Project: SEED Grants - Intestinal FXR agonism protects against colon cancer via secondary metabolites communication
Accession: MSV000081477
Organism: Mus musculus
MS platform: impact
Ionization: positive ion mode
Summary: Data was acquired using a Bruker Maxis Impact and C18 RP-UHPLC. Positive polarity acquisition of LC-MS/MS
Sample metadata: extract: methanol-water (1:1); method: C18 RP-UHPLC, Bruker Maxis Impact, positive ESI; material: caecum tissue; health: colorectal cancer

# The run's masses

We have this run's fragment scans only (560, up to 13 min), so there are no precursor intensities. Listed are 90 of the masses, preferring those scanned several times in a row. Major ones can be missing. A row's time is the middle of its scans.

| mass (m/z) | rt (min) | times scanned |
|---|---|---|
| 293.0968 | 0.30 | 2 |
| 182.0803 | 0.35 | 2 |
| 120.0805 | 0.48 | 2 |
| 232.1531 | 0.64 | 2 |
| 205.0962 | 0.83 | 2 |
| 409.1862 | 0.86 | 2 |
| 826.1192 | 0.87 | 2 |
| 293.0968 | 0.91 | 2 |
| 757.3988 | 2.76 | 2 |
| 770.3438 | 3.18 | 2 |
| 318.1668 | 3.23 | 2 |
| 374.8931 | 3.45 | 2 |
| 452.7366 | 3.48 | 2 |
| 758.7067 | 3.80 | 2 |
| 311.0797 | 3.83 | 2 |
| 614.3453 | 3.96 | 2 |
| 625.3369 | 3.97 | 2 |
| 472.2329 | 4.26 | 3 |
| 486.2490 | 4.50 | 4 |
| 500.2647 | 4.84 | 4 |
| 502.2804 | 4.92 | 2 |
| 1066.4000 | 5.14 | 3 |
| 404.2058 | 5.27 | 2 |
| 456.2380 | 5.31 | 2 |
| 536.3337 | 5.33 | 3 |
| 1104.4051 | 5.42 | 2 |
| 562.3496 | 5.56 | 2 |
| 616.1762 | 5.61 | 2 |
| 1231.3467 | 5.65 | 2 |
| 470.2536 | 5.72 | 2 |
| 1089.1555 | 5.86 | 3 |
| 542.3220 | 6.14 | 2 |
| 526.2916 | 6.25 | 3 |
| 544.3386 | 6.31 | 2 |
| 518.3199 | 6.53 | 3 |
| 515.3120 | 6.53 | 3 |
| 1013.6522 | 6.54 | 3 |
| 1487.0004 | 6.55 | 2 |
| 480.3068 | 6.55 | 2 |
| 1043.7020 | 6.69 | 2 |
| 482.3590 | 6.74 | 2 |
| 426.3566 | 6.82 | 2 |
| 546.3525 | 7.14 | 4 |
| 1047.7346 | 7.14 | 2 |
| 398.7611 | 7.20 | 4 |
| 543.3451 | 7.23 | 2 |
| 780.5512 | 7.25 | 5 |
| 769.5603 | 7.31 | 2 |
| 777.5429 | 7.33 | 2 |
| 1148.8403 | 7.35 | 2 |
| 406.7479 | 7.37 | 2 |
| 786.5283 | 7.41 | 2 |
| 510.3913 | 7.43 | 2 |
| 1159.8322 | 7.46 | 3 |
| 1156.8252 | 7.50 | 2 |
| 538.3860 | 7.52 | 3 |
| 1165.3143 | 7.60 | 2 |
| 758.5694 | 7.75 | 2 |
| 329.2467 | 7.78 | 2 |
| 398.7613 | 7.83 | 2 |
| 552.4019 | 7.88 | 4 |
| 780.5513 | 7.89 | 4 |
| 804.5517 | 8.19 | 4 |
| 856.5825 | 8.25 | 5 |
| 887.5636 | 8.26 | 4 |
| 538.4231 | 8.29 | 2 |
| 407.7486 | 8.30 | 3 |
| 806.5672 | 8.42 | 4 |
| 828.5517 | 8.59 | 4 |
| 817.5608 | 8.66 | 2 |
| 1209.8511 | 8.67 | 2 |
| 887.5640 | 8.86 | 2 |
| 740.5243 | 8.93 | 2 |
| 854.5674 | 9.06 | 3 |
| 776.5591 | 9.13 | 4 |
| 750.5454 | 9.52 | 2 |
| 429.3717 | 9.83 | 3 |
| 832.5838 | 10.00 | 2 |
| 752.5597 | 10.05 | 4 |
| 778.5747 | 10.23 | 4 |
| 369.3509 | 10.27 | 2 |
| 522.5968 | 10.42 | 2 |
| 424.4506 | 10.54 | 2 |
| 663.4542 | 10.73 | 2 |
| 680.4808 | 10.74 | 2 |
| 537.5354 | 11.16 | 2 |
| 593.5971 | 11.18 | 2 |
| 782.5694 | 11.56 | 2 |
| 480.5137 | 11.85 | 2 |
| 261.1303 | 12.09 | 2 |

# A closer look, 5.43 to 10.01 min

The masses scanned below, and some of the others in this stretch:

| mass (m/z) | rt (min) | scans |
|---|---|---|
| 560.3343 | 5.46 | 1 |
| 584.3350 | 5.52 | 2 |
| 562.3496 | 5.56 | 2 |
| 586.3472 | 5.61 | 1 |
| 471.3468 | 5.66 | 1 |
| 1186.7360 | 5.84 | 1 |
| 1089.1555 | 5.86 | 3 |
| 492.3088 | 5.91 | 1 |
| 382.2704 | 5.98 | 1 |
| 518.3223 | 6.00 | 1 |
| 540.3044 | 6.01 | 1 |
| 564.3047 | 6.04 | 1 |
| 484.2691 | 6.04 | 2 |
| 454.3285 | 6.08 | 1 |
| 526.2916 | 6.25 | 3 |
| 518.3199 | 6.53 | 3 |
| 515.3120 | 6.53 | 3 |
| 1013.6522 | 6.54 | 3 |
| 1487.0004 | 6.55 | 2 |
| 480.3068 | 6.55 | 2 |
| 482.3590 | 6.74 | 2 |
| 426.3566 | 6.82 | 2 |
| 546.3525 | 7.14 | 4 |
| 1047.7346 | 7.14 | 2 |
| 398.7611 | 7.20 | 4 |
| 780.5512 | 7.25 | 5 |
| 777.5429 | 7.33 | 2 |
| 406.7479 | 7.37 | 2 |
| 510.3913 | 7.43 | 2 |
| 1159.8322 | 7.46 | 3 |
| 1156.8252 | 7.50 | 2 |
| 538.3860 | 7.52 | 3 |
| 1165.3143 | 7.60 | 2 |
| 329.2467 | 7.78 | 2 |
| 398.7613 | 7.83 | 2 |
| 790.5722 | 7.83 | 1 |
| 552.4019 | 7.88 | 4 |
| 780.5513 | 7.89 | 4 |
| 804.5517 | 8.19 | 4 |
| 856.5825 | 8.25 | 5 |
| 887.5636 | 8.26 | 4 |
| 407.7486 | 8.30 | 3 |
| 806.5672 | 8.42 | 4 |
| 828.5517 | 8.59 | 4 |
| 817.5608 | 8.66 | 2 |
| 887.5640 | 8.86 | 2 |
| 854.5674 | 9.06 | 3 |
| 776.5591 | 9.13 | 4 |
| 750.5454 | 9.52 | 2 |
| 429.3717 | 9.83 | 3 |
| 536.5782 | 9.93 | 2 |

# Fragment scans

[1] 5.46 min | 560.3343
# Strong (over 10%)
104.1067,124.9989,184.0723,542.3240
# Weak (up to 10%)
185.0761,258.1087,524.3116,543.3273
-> Ion C28H51NO8P+, likely [M+H]+ of C28H50NO8P; structure open. Class: Glycerophospholipids.
Peak formulas, by exact mass:
- 542.3240 C28H49NO7P+ (loss of H2O)
- 524.3116 C28H47NO6P+ (loss of 2 H2O)
- 258.1087 C8H21NO6P+
- 124.9989 C2H6O4P+
- 104.1067 C5H14NO+

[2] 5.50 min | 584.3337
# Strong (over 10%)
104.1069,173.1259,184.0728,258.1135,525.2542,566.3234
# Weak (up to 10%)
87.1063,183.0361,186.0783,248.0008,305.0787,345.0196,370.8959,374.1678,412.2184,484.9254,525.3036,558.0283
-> A weak lead: PC 22:5, C30H50NO8P, [M+H]+.
Peak formulas, by exact mass:
- 566.3234 C30H49NO7P+ (loss of H2O)
- 104.1069 C5H14NO+

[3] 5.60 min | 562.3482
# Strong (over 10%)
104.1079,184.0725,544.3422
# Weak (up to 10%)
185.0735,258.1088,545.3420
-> Ion C28H53NO8P+, likely [M+H]+ of C28H52NO8P; structure open. Class: Glycerophospholipids. This scan alone may not settle the call.
Peak formulas, by exact mass:
- 258.1088 C8H21NO6P+

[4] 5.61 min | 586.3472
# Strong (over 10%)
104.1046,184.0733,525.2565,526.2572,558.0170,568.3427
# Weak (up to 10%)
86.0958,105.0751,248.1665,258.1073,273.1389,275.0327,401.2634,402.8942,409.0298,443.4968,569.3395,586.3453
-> Likely the lipid PC 22:4 (C30H52NO8P, [M+H]+).
Peak formulas, by exact mass:
- 586.3453 C30H53NO8P+ (precursor)
- 401.2634 C18H42O7P+
- 86.0958 C5H12N+

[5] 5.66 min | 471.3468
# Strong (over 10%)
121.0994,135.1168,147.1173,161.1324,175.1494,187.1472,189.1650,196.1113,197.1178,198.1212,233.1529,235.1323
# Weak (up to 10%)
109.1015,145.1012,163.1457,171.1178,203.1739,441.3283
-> Ion C30H47O4+, likely [M+H]+ of C30H46O4; structure open.
Peak formulas, by exact mass:
- 235.1323 C14H19O3+
- 233.1529 C15H21O2+
- 197.1178 C11H17O3+
- 187.1472 C14H19+
- 161.1324 C12H17+
- 147.1173 C11H15+
- 145.1012 C11H13+
- 135.1168 C10H15+
- 109.1015 C8H13+

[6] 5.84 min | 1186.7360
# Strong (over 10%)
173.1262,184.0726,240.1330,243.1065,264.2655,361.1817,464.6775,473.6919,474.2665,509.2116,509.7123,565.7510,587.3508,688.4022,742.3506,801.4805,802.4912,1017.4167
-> No confident match or formula.

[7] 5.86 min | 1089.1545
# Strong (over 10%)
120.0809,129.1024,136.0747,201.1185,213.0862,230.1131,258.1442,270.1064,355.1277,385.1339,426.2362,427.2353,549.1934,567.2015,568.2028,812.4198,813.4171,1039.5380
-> Small ions: 129.1024 C6H13N2O+, 120.0809 C8H10N+. Often a marker: 120.0809 (phenylalanine immonium); isomers are possible.

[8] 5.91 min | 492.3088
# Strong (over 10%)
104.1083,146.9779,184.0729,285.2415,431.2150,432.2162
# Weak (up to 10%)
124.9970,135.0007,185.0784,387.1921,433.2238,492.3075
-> Ion C24H47NO7P+, likely [M+H]+ of C24H46NO7P; structure open. Class: Glycerophospholipids. This scan alone may not settle the call.
Peak formulas, by exact mass:
- 492.3075 C24H47NO7P+ (precursor)
- 285.2415 C17H33O3+

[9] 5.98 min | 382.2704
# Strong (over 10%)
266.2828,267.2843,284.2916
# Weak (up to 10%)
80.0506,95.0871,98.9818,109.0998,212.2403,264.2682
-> Composition C18H41NO5P+; not identified further.

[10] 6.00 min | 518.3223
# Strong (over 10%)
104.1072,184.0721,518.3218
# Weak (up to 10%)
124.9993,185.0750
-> Level 3: LPC 18:3 | C26H48NO7P | [M+H]+. Double-bond position and branching are not determined.
Peak formulas, by exact mass:
- 518.3218 C26H49NO7P+ (precursor)
- 124.9993 C2H6O4P+
- 104.1072 C5H14NO+

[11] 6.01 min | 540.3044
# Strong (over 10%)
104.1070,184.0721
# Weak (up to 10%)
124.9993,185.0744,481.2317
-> Appears at about the same time as scan 10, and together they fit one molecule, C26H48NO7P, as [M+H]+ there and [M+Na]+ here. The ion is then C26H48NNaO7P+.
Peak formulas, by exact mass:
- 481.2317 C23H39NaO7P+ (loss of C3H9N)
- 104.1070 C5H14NO+

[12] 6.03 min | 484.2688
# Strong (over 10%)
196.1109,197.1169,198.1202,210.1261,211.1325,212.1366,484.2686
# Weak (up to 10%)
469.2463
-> A weak lead: LPS 15:0, C21H42NO9P, [M+H]+. This scan alone may not settle the call.
Peak formulas, by exact mass:
- 484.2686 C21H43NO9P+ (precursor)
- 211.1325 C12H19O3+
- 210.1261 C15H16N+
- 197.1169 C11H17O3+
- 196.1109 C14H14N+

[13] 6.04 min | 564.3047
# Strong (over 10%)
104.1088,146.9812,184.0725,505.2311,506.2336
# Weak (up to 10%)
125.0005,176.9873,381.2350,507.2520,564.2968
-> Likely the lipid LPC 20:5 (C28H48NO7P, [M+Na]+).
Peak formulas, by exact mass:
- 505.2311 C25H39NaO7P+ (loss of C3H9N)
- 146.9812 C2H5NaO4P+

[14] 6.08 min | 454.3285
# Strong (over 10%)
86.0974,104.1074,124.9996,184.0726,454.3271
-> Likely the lipid LPC O-14:0 (C22H48NO6P, [M+H]+).
Peak formulas, by exact mass:
- 454.3271 C22H49NO6P+ (precursor)
- 124.9996 C2H6O4P+
- 104.1074 C5H14NO+

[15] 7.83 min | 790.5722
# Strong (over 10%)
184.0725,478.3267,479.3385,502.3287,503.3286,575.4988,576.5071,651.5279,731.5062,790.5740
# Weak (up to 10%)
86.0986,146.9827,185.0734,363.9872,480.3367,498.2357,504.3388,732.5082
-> A weak lead: PC O-38:7, C46H80NO7P, [M+H]+.
Peak formulas, by exact mass:
- 790.5740 C46H81NO7P+ (precursor)
- 576.5071 C33H71NO4P+
- 575.4988 C37H67O4+
- 503.3286 C30H48O4P+
- 502.3287 C26H49NO6P+
- 478.3267 C24H49NO6P+
- 146.9827 C4H4O4P+

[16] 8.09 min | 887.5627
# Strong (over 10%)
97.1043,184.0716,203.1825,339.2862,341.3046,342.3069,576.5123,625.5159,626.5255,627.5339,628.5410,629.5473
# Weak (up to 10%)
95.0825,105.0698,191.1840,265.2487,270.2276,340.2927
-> Ion C47H84O13P+, likely [M+H]+ of C47H83O13P; structure open. Class: Glycerophospholipids.
Peak formulas, by exact mass:
- 628.5410 C41H72O4+•
- 627.5339 C41H71O4+
- 626.5255 C41H70O4+•
- 576.5123 C37H68O4+•
- 341.3046 C21H41O3+
- 339.2862 C21H39O3+
- 105.0698 C8H9+

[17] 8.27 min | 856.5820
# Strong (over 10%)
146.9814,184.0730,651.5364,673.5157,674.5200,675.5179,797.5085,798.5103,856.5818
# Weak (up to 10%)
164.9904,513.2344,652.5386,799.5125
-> A weak lead: PC 40:6, C48H84NO8P, [M+Na]+.
Peak formulas, by exact mass:
- 856.5818 C48H84NNaO8P+ (precursor)
- 798.5103 C45H76NaO8P+•
- 797.5085 C45H75NaO8P+ (loss of C3H9N)
- 513.2344 C27H39NaO6P+
- 146.9814 C2H5NaO4P+

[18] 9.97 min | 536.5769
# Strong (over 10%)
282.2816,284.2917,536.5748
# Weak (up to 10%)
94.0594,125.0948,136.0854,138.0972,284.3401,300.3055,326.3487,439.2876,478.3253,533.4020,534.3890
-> Tentative composition C36H74NO+. This spectrum alone may not be enough to confirm it.

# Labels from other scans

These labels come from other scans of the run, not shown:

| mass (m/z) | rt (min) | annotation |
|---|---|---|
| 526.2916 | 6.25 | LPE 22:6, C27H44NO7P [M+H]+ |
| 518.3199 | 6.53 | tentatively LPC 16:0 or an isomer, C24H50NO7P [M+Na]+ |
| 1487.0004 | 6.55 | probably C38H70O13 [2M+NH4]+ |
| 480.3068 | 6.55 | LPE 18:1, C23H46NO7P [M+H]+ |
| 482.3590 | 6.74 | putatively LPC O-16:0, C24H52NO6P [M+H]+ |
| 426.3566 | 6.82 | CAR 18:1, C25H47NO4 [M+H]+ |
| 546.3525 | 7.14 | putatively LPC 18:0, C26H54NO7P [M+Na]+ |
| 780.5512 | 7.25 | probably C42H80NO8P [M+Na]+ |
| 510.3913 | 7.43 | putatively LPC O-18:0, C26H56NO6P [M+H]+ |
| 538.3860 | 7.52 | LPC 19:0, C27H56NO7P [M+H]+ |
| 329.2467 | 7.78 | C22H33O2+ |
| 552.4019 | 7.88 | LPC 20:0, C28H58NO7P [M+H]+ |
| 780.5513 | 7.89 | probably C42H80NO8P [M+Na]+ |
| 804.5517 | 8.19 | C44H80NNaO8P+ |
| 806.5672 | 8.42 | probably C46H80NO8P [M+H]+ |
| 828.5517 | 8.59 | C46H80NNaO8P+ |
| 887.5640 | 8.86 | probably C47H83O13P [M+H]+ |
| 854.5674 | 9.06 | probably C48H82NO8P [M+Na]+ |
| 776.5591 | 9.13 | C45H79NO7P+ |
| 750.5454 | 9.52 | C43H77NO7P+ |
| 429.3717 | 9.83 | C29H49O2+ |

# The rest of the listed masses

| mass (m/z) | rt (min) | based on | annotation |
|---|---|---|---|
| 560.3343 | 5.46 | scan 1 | probably C28H50NO8P [M+H]+ |
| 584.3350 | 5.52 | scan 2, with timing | tentatively PC 22:5, C30H50NO8P [M+H]+, though it may just be [M+Na]+ of the molecule that gives 562.3496 (C28H52NO8P) |
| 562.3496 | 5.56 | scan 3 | probably C28H52NO8P [M+H]+ |
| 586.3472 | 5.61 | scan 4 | likely PC 22:4, C30H52NO8P [M+H]+ |
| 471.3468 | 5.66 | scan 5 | probably C30H46O4 [M+H]+ |
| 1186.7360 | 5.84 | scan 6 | not assigned |
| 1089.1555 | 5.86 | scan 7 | not assigned |
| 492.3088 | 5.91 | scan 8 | probably C24H46NO7P [M+H]+ |
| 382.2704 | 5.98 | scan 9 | probably C18H41NO5P+ |
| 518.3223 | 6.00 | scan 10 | LPC 18:3, C26H48NO7P [M+H]+ |
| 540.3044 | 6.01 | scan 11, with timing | probably [M+Na]+ of the molecule that gives 518.3223 (LPC 18:3) |
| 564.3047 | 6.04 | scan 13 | likely LPC 20:5, C28H48NO7P [M+Na]+ |
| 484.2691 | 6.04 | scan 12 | tentatively LPS 15:0, C21H42NO9P [M+H]+ |
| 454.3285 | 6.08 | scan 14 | likely LPC O-14:0, C22H48NO6P [M+H]+ |
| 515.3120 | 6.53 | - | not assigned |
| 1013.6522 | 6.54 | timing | probably [2M+Na]+ of the molecule that gives 518.3199 (tentatively LPC 16:0 or an isomer) |
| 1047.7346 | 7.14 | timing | probably [2M+H]+ of the molecule that gives 546.3525 (putatively LPC 18:0) |
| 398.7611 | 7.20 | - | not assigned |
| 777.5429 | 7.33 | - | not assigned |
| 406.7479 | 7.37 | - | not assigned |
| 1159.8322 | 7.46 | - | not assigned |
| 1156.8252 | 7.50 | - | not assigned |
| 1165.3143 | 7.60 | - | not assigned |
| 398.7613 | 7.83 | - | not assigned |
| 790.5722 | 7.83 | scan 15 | tentatively PC O-38:7, C46H80NO7P [M+H]+ |
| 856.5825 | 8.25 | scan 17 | tentatively PC 40:6, C48H84NO8P [M+Na]+ |
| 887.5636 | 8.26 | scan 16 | probably C47H83O13P [M+H]+ |
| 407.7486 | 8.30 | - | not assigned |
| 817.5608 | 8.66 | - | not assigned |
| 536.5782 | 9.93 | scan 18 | tentatively C36H74NO+ |

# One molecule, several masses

- At 6.00 min, 2 masses probably come from one molecule, LPC 18:3 (C26H48NO7P): 518.3223 [M+H]+ and 540.3044 [M+Na]+.
- At 6.53 min, 2 masses probably come from one molecule, tentatively LPC 16:0 or an isomer (C24H50NO7P): 518.3199 [M+Na]+ and 1013.6522 [2M+Na]+.
- At 7.14 min, 2 masses probably come from one molecule, putatively LPC 18:0 (C26H54NO7P): 546.3525 [M+Na]+ and 1047.7346 [2M+H]+.